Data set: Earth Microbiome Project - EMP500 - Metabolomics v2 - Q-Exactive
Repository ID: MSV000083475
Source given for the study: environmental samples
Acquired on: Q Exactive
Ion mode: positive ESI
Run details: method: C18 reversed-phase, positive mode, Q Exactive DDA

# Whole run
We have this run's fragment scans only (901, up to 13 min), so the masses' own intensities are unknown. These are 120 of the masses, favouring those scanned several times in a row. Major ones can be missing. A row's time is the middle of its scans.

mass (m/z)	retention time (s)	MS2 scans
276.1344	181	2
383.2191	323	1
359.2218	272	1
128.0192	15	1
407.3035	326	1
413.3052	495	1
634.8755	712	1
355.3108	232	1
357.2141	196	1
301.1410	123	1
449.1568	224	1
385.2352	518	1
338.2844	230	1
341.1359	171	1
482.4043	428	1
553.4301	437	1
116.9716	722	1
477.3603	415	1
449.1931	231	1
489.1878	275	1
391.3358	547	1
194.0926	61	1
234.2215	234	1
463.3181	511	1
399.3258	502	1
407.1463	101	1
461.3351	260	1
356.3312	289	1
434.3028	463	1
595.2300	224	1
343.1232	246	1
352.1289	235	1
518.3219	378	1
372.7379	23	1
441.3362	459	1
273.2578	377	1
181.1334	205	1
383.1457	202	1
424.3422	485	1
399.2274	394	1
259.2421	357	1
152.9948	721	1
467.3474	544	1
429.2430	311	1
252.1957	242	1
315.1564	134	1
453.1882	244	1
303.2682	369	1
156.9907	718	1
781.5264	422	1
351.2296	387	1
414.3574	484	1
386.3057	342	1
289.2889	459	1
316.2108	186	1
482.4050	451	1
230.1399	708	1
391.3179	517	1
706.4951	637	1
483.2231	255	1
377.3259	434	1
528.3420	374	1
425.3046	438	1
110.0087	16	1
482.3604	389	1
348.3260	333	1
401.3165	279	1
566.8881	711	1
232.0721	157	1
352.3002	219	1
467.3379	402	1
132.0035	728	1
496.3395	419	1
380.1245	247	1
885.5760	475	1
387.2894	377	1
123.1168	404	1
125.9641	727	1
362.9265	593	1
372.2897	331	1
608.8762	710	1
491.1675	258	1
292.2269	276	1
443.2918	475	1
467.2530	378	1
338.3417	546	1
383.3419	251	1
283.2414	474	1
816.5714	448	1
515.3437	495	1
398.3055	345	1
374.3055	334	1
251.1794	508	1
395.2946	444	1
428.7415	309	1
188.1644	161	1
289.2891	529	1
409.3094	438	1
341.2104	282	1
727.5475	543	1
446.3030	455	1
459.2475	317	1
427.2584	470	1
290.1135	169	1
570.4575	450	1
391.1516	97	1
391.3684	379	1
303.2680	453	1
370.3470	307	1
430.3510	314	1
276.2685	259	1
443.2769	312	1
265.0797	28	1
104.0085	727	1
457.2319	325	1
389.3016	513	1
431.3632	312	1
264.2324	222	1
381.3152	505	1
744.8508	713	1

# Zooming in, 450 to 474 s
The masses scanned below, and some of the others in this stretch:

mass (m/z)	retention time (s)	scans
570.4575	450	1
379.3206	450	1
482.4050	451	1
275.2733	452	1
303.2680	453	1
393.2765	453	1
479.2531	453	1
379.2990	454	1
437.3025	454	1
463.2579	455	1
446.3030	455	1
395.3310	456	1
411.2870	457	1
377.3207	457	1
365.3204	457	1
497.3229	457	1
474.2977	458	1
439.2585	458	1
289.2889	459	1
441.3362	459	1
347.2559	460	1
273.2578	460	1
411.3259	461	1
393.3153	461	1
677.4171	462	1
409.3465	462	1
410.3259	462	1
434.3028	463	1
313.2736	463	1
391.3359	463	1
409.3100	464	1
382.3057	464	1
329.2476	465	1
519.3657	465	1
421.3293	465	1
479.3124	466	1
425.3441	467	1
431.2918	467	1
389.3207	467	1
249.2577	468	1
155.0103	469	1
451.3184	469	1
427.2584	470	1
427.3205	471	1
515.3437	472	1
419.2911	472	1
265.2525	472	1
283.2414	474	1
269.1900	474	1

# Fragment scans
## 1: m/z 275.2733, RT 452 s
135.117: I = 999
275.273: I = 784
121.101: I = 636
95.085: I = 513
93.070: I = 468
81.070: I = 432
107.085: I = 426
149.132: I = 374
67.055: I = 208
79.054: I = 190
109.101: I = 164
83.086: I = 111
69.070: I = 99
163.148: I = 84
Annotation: Composition C20H35+; not identified further. Estimated probability 1.00.
Peak formulas, by exact mass:
- 67.055 C5H7+
- 69.070 C5H9+
- 79.054 C6H7+ (loss of C14H28)
- 81.070 C6H9+ (loss of C14H26)
- 83.086 C6H11+ (loss of C14H24)
- 93.070 C7H9+ (loss of C13H26)
- 95.085 C7H11+ (loss of C13H24)
- 107.085 C8H11+ (loss of C12H24)
- 109.101 C8H13+ (loss of C12H22)
- 135.117 C10H15+ (loss of C10H20)
- 149.132 C11H17+ (loss of C9H18)
- 163.148 C12H19+ (loss of C8H16)
- 275.273 C20H35+ (precursor)

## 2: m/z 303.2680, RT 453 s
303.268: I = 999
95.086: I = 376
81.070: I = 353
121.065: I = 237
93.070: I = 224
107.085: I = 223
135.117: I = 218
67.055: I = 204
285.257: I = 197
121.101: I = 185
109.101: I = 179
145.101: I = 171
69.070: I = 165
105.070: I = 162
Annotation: Level 3: related to FA 20:4, with +CH2 -O (-1.9793 Da). Likely C21H34O, observed as [M+H]+. The link is tentative.
Peak formulas, by exact mass:
- 67.055 C5H7+
- 69.070 C5H9+
- 81.070 C6H9+
- 93.070 C7H9+
- 95.086 C7H11+
- 105.070 C8H9+ (loss of C13H26O)
- 107.085 C8H11+ (loss of C13H24O)
- 109.101 C8H13+ (loss of C13H22O)
- 135.117 C10H15+ (loss of C11H20O)
- 145.101 C11H13+ (loss of C10H22O)
- 285.257 C21H33+ (loss of H2O)
- 303.268 C21H35O+ (precursor)

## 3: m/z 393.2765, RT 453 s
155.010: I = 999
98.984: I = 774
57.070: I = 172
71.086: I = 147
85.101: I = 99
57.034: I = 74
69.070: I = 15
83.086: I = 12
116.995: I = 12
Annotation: Composition C20H42O5P+; not identified further. Estimated probability 0.93.
Peak formulas, by exact mass:
- 57.034 C3H5O+
- 57.070 C4H9+
- 71.086 C5H11+
- 85.101 C6H13+
- 98.984 H4O4P+
- 155.010 C3H8O5P+
Structure candidates for C20H41O5P [M+H]+, most likely first:
- CCCCCCCCCCCCCCCCCOCC1COP(=O)(O)O1: 14%
- CC(C)CCCCCCCCCCCCCCOCC1COP(=O)(O)O1 (in silico): 4%
- not listed: 82%

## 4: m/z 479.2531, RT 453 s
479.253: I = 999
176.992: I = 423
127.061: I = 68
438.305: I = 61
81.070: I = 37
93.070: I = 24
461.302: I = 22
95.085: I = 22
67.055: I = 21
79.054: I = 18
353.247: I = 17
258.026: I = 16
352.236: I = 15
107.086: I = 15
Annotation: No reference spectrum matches. Formula: undetermined. Fragments with one fitting formula: 95.085 C7H11+, 93.070 C7H9+, 81.070 C6H9+.

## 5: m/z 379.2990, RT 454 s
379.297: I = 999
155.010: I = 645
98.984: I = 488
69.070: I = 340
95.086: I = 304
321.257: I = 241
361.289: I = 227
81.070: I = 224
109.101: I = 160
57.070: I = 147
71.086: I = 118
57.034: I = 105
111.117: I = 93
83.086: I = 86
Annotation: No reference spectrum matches. Formula: undetermined. Neutral losses: H2O to 361.289. Fragments with one fitting formula: 111.117 C8H15+, 109.101 C8H13+, 95.086 C7H11+, 83.086 C6H11+, 81.070 C6H9+, 71.086 C5H11+, 69.070 C5H9+, 57.070 C4H9+.

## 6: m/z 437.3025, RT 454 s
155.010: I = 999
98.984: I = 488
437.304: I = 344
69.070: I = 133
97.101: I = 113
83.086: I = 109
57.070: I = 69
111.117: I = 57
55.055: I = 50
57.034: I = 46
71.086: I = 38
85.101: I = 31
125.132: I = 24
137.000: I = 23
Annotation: A weak lead: LPA O-19:1, C22H45O6P, [M+H]+. Estimated probability 0.61.
Peak formulas, by exact mass:
- 55.055 C4H7+
- 57.034 C3H5O+
- 57.070 C4H9+
- 69.070 C5H9+
- 83.086 C6H11+
- 97.101 C7H13+
- 98.984 H4O4P+
- 111.117 C8H15+
- 155.010 C3H8O5P+
- 437.304 C22H46O6P+ (precursor)

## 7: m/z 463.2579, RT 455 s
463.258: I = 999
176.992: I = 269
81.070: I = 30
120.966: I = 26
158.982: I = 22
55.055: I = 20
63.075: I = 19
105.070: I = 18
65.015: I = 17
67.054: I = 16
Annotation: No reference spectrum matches. Formula: undetermined. Fragments with one fitting formula: 105.070 C8H9+, 81.070 C6H9+, 67.054 C5H7+, 55.055 C4H7+.

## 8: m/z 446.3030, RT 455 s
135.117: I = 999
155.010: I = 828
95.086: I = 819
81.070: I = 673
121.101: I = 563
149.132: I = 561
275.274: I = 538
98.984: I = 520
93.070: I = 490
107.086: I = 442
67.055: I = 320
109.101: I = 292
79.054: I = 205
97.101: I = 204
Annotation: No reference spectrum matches. Ranked ion formulas (unconfirmed): C23H45NO5P+, score 0.33. Fragments with one fitting formula: 149.132 C11H17+, 135.117 C10H15+, 109.101 C8H13+, 107.086 C8H11+, 97.101 C7H13+, 95.086 C7H11+, 93.070 C7H9+, 81.070 C6H9+, 79.054 C6H7+, 67.055 C5H7+.

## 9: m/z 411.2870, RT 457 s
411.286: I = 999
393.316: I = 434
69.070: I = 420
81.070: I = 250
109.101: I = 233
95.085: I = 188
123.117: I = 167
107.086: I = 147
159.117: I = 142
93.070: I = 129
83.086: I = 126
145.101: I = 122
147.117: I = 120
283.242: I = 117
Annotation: Composition C25H40NaO3+; not identified further. Estimated probability 0.98. Class: Prenol lipids. Another ion of the same compound would help confirm this.
Peak formulas, by exact mass:
- 69.070 C5H9+
- 81.070 C6H9+
- 83.086 C6H11+
- 93.070 C7H9+
- 95.085 C7H11+
- 107.086 C8H11+
- 109.101 C8H13+
- 123.117 C9H15+
- 145.101 C11H13+
- 147.117 C11H15+
- 159.117 C12H15+
- 283.242 C21H31+ (loss of C4H9NaO3)
- 411.286 C25H40NaO3+ (precursor)

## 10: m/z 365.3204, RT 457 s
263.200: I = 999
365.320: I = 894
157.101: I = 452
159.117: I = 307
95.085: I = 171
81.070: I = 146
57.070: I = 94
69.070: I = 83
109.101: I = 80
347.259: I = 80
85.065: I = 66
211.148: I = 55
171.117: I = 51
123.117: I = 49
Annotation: Composition C27H41+; not identified further. Another ion of the same compound would help confirm this. Estimated probability 0.96.
Peak formulas, by exact mass:
- 57.070 C4H9+
- 69.070 C5H9+
- 81.070 C6H9+
- 95.085 C7H11+
- 109.101 C8H13+
- 123.117 C9H15+
- 157.101 C12H13+
- 159.117 C12H15+
- 171.117 C13H15+ (loss of C14H26)
- 211.148 C16H19+ (loss of C11H22)
- 365.320 C27H41+ (precursor)

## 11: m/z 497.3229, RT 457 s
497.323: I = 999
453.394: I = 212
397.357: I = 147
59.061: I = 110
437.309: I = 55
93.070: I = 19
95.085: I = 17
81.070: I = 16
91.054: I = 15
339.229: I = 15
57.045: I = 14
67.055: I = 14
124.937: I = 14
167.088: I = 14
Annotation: Ion formula probably C29H46NaO5+. This scan alone may not settle the call.

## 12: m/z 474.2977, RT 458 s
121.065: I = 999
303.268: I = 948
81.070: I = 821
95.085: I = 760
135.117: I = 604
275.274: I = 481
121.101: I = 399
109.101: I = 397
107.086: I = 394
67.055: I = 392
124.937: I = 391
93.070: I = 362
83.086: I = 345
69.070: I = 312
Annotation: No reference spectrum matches. Ranked ion formulas (unconfirmed): C24H45NO6P+, score 0.50. If C24H45NO6P+: peaks explained: 303.268 C21H35O+, 275.274 C20H35+, 135.117 C10H15+, 121.065 C8H9O+, 109.101 C8H13+, 107.086 C8H11+, 95.085 C7H11+, 93.070 C7H9+, 83.086 C6H11+, 81.070 C6H9+, 69.070 C5H9+, 67.055 C5H7+.

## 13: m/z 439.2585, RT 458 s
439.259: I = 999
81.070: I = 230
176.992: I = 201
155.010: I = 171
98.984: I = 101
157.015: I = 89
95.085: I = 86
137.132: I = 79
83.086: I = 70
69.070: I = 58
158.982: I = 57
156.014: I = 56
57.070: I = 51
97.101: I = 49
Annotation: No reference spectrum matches. Formula: undetermined. Fragments with one fitting formula: 137.132 C10H17+, 97.101 C7H13+, 95.085 C7H11+, 83.086 C6H11+, 81.070 C6H9+, 69.070 C5H9+, 57.070 C4H9+.

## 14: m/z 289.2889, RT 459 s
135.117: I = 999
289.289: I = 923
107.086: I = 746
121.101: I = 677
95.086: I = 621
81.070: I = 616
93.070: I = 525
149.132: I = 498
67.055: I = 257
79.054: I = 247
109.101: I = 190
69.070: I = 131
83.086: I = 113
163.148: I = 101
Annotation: Composition C21H37+; not identified further. Estimated probability 1.00.
Peak formulas, by exact mass:
- 67.055 C5H7+
- 69.070 C5H9+
- 79.054 C6H7+
- 81.070 C6H9+
- 83.086 C6H11+
- 93.070 C7H9+ (loss of C14H28)
- 95.086 C7H11+ (loss of C14H26)
- 107.086 C8H11+ (loss of C13H26)
- 109.101 C8H13+ (loss of C13H24)
- 135.117 C10H15+ (loss of C11H22)
- 149.132 C11H17+ (loss of C10H20)
- 163.148 C12H19+ (loss of C9H18)
- 289.289 C21H37+ (precursor)

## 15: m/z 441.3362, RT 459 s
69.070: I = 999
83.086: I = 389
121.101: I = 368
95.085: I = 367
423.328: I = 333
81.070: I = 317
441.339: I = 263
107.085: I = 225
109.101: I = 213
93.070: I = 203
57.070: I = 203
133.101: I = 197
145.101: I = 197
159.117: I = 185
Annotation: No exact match. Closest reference: Ergosterol peroxide, CC(C)C(C)C=CC(C)C1CCC2C1(C)CCC1C23C=CC2(CC(O)CCC12C)OO3 ([M+H]+ 429.3363), shifted by +12.0000 (+C). That gives C29H44O3 ([M+H]+). The formula is firmer than the structure.
Peak formulas, by exact mass:
- 57.070 C4H9+
- 69.070 C5H9+
- 81.070 C6H9+
- 83.086 C6H11+
- 93.070 C7H9+
- 95.085 C7H11+
- 107.085 C8H11+
- 109.101 C8H13+
- 133.101 C10H13+
- 145.101 C11H13+
- 159.117 C12H15+
- 441.339 C29H45O3+ (precursor)

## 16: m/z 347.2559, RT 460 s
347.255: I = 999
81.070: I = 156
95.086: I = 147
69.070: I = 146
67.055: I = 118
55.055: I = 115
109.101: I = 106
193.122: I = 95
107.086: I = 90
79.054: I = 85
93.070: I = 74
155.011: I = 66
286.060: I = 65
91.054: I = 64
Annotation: Ion formula probably C20H36NaO3+. Estimated probability 0.74.
Peak formulas, by exact mass:
- 55.055 C4H7+
- 67.055 C5H7+
- 69.070 C5H9+
- 79.054 C6H7+
- 81.070 C6H9+
- 91.054 C7H7+
- 93.070 C7H9+
- 95.086 C7H11+
- 107.086 C8H11+
- 109.101 C8H13+
- 193.122 C12H17O2+
- 347.255 C20H36NaO3+ (precursor)

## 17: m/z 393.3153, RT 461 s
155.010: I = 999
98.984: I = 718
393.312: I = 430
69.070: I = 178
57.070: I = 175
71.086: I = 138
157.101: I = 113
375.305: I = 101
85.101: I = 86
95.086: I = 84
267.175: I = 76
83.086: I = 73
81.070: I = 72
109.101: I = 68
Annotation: Composition C28H41O+; not identified further. This scan alone may not settle the call. Much of the strong signal is not assigned to this ion.

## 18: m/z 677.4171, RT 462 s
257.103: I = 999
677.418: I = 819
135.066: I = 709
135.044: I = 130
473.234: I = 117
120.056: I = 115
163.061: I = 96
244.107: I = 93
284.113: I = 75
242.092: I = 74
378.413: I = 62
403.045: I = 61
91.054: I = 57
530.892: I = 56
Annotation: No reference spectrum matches. Formula: undetermined. Fragments with one fitting formula: 135.066 C6H7N4+, 120.056 C6H6N3+, 91.054 C7H7+.

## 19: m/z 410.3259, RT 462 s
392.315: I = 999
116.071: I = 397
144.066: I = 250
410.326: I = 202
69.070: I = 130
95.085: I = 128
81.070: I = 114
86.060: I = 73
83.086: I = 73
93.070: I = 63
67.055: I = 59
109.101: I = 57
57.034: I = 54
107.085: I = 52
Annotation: Ion C24H44NO4+, likely [M+H]+ of C24H43NO4; structure open. Estimated probability 0.82.
Peak formulas, by exact mass:
- 57.034 C3H5O+
- 67.055 C5H7+
- 69.070 C5H9+
- 81.070 C6H9+
- 83.086 C6H11+
- 86.060 C4H8NO+
- 93.070 C7H9+
- 95.085 C7H11+
- 107.085 C8H11+
- 109.101 C8H13+
- 116.071 C5H10NO2+
- 144.066 C6H10NO3+
- 392.315 C24H42NO3+ (loss of H2O)
- 410.326 C24H44NO4+ (precursor)

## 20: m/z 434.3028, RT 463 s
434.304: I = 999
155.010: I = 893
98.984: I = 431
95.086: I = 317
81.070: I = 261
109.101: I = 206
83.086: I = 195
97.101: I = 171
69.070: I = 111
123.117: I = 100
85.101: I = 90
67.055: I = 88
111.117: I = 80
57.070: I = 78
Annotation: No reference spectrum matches. Ranked ion formulas (unconfirmed): C22H45NO5P+, score 0.68. If right, neutral C22H44NO5P, [M+H]+. If C22H45NO5P+: assigned ions: 155.010 C3H8O5P+, 123.117 C9H15+, 111.117 C8H15+, 109.101 C8H13+, 98.984 H4O4P+, 97.101 C7H13+, 95.086 C7H11+, 85.101 C6H13+, 83.086 C6H11+, 81.070 C6H9+, 69.070 C5H9+, 67.055 C5H7+, 57.070 C4H9+.

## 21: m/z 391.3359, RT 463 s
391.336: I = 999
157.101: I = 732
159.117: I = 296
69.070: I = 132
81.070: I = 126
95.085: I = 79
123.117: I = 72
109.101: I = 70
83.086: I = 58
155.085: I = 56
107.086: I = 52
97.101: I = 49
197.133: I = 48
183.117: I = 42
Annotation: Composition C29H43+; not identified further. Estimated probability 0.91. Class: Steroids and steroid derivatives.
Peak formulas, by exact mass:
- 69.070 C5H9+
- 81.070 C6H9+
- 83.086 C6H11+
- 95.085 C7H11+
- 97.101 C7H13+
- 107.086 C8H11+
- 109.101 C8H13+
- 123.117 C9H15+
- 155.085 C12H11+
- 157.101 C12H13+
- 159.117 C12H15+
- 183.117 C14H15+
- 197.133 C15H17+ (loss of C14H26)
- 391.336 C29H43+ (precursor)

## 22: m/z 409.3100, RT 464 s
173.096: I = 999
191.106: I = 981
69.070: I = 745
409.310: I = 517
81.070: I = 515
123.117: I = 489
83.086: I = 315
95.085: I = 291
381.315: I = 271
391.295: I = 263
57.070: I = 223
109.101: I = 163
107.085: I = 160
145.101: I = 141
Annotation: Composition C28H41O2+; not identified further. This scan alone may not settle the call. Estimated probability 0.97.
Peak formulas, by exact mass:
- 57.070 C4H9+
- 69.070 C5H9+
- 81.070 C6H9+
- 83.086 C6H11+
- 95.085 C7H11+
- 107.085 C8H11+
- 109.101 C8H13+
- 123.117 C9H15+
- 145.101 C11H13+
- 173.096 C12H13O+
- 191.106 C12H15O2+
- 381.315 C27H41O+ (loss of CO)
- 409.310 C28H41O2+ (precursor)

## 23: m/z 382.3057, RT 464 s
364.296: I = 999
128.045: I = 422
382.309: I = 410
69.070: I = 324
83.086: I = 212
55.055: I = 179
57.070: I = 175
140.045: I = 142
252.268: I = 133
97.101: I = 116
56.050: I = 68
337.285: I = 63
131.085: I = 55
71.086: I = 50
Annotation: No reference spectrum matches. Formula: undetermined. Neutral losses: H2O to 364.296. Fragments with one fitting formula: 140.045 C5H6N3O2+, 97.101 C7H13+, 83.086 C6H11+, 71.086 C5H11+, 69.070 C5H9+.

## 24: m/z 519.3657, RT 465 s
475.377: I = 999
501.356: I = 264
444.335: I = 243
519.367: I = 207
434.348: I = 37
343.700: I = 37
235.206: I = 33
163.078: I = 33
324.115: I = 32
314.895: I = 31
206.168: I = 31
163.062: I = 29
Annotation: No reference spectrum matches. Formula: undetermined. Neutral losses: H2O to 501.356, C2H5NO2 to 444.335.

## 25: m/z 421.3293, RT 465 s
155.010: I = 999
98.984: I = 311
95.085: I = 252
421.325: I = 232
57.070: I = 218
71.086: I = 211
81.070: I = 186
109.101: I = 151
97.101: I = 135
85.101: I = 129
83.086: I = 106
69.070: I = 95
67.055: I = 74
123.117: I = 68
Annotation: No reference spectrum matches. Ranked ion formulas (unconfirmed): C24H46NaO4+, score 0.08. Fragments with one fitting formula: 123.117 C9H15+, 109.101 C8H13+, 97.101 C7H13+, 95.085 C7H11+, 85.101 C6H13+, 83.086 C6H11+, 81.070 C6H9+, 71.086 C5H11+, 69.070 C5H9+, 67.055 C5H7+, 57.070 C4H9+.

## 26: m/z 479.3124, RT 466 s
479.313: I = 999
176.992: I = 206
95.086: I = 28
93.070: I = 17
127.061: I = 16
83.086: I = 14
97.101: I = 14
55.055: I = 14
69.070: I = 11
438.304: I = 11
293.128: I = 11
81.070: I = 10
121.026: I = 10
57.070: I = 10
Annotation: Ion formula probably C29H44NaO4+. Another ion of the same compound would help confirm this.

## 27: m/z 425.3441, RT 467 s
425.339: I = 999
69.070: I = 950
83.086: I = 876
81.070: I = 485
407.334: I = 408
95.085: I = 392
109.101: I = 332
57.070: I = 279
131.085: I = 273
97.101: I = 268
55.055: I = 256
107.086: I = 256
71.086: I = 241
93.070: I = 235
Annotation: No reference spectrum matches. Formula: undetermined. Neutral losses: H2O to 407.334. Fragments with one fitting formula: 131.085 C10H11+, 109.101 C8H13+, 107.086 C8H11+, 97.101 C7H13+, 95.085 C7H11+, 93.070 C7H9+, 83.086 C6H11+, 81.070 C6H9+, 71.086 C5H11+, 69.070 C5H9+, 57.070 C4H9+, 55.055 C4H7+.

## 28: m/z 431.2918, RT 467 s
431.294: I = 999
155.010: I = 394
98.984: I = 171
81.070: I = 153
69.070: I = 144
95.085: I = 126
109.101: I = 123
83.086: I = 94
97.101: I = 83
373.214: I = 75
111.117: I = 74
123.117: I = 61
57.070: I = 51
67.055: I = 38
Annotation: Composition C28H40NaO2+; not identified further. Another ion of the same compound would help confirm this. Estimated probability 0.95.
Peak formulas, by exact mass:
- 57.070 C4H9+
- 67.055 C5H7+
- 69.070 C5H9+
- 81.070 C6H9+
- 83.086 C6H11+
- 95.085 C7H11+
- 97.101 C7H13+
- 109.101 C8H13+
- 111.117 C8H15+
- 123.117 C9H15+
- 373.214 C24H30NaO2+ (loss of C4H10)
- 431.294 C28H40NaO2+ (precursor)

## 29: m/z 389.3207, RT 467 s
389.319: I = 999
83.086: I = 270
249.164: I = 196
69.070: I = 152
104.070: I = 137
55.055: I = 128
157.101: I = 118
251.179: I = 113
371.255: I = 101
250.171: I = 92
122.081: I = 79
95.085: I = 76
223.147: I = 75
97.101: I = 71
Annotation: Ion formula probably C29H41+. Estimated probability 0.78.
Peak formulas, by exact mass:
- 55.055 C4H7+
- 69.070 C5H9+
- 83.086 C6H11+
- 95.085 C7H11+
- 97.101 C7H13+
- 157.101 C12H13+
- 223.147 C17H19+ (loss of C12H22)
- 249.164 C19H21+ (loss of C10H20)
- 250.171 C19H22+•
- 251.179 C19H23+ (loss of C10H18)
- 389.319 C29H41+ (precursor)

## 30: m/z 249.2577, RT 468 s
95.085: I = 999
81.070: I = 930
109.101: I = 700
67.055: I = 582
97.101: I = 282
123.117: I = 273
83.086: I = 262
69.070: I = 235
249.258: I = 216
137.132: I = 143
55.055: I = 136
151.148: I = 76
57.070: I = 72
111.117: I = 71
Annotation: Composition C18H33+; not identified further. Estimated probability 1.00.
Peak formulas, by exact mass:
- 55.055 C4H7+ (loss of C14H26)
- 57.070 C4H9+ (loss of C14H24)
- 67.055 C5H7+ (loss of C13H26)
- 69.070 C5H9+ (loss of C13H24)
- 81.070 C6H9+ (loss of C12H24)
- 83.086 C6H11+ (loss of C12H22)
- 95.085 C7H11+ (loss of C11H22)
- 97.101 C7H13+ (loss of C11H20)
- 109.101 C8H13+ (loss of C10H20)
- 111.117 C8H15+ (loss of C10H18)
- 123.117 C9H15+ (loss of C9H18)
- 137.132 C10H17+ (loss of C8H16)
- 151.148 C11H19+ (loss of C7H14)
- 249.258 C18H33+ (precursor)

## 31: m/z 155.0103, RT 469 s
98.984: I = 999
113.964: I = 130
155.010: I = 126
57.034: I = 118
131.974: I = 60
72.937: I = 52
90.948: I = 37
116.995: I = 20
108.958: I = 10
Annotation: Composition C3H8O5P+; not identified further. Estimated probability 1.00.
Peak formulas, by exact mass:
- 57.034 C3H5O+ (loss of H3PO4)
- 98.984 H4O4P+ (loss of C3H4O)
- 155.010 C3H8O5P+ (precursor)

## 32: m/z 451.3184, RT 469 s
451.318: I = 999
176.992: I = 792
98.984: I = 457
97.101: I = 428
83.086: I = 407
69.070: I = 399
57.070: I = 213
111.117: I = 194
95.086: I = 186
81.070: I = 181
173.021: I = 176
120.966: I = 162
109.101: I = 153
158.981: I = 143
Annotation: Ion formula probably C23H48O6P+. Estimated probability 0.56.
Peak formulas, by exact mass:
- 57.070 C4H9+
- 69.070 C5H9+
- 81.070 C6H9+
- 83.086 C6H11+
- 95.086 C7H11+
- 97.101 C7H13+
- 98.984 H4O4P+
- 109.101 C8H13+
- 111.117 C8H15+
- 173.021 C3H10O6P+
- 451.318 C23H48O6P+ (precursor)

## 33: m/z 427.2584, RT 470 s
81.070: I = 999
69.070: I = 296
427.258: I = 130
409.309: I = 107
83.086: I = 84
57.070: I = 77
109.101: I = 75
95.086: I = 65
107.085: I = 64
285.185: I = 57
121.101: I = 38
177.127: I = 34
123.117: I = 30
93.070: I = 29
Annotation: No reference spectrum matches. Ranked ion formulas (unconfirmed): C25H35N2O4+, score 0.24; C21H41NaO5P+, score 0.09. Fragments with one fitting formula: 109.101 C8H13+, 107.085 C8H11+, 95.086 C7H11+, 83.086 C6H11+, 81.070 C6H9+, 69.070 C5H9+, 57.070 C4H9+.

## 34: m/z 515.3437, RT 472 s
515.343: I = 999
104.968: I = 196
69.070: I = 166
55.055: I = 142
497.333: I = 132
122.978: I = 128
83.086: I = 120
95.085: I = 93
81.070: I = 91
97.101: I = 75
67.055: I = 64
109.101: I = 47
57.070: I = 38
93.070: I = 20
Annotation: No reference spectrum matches. Formula: undetermined. Neutral losses: H2O to 497.333. Fragments with one fitting formula: 109.101 C8H13+, 97.101 C7H13+, 95.085 C7H11+, 93.070 C7H9+, 83.086 C6H11+, 81.070 C6H9+, 69.070 C5H9+, 67.055 C5H7+, 57.070 C4H9+, 55.055 C4H7+.

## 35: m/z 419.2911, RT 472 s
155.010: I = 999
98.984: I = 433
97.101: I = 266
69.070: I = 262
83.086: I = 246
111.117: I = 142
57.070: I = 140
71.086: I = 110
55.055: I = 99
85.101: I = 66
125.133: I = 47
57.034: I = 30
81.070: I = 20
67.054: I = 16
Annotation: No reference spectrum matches. Ranked ion formulas (unconfirmed): C22H44O5P+, score 0.10. Fragments with one fitting formula: 111.117 C8H15+, 97.101 C7H13+, 85.101 C6H13+, 83.086 C6H11+, 71.086 C5H11+, 69.070 C5H9+, 57.070 C4H9+, 55.055 C4H7+.

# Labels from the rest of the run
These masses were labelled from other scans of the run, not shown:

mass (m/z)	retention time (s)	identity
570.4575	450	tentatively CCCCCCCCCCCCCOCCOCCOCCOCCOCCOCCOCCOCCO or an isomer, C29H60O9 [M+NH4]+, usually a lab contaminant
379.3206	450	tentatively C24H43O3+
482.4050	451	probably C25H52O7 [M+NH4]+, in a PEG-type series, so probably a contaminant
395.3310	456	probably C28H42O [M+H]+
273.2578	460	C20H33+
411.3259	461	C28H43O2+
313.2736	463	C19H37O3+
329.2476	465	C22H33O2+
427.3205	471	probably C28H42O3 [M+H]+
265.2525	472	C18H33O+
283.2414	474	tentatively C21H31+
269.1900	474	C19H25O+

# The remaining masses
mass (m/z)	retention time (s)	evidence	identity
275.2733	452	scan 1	C20H35+
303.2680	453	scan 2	probably C21H34O [M+H]+
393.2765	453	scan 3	C20H42O5P+
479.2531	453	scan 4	unknown
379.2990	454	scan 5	unknown
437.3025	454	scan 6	tentatively LPA O-19:1, C22H45O6P [M+H]+
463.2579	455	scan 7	unknown
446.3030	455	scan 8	unknown
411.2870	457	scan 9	probably C25H40NaO3+
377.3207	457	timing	probably [M+H-H2O]+ of the molecule that gives 395.3310 (C28H42O)
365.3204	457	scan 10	probably C27H41+
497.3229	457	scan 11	tentatively C29H46NaO5+
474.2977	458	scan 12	unknown
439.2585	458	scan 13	unknown
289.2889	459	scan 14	C21H37+
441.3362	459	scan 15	probably C29H44O3 [M+H]+
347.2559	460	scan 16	tentatively C20H36NaO3+
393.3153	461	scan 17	probably C28H41O+ (the spectrum may be mixed)
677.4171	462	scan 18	unknown
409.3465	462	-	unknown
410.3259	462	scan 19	probably C24H43NO4 [M+H]+
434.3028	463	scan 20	unknown
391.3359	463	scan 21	C29H43+
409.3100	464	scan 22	probably C28H41O2+
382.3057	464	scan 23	unknown
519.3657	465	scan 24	unknown
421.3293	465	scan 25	unknown
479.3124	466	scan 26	tentatively C29H44NaO4+
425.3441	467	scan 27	unknown
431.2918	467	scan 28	probably C28H40NaO2+
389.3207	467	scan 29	tentatively C29H41+
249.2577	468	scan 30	C18H33+
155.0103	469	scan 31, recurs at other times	C3H8O5P+ (perhaps background, or a peak's tail)
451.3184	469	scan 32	tentatively C23H48O6P+
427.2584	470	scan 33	unknown
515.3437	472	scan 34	unknown
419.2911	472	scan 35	unknown

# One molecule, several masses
- At 456 s, 2 masses probably come from one molecule, C28H42O: 395.3310 [M+H]+ and 377.3207 [M+H-H2O]+.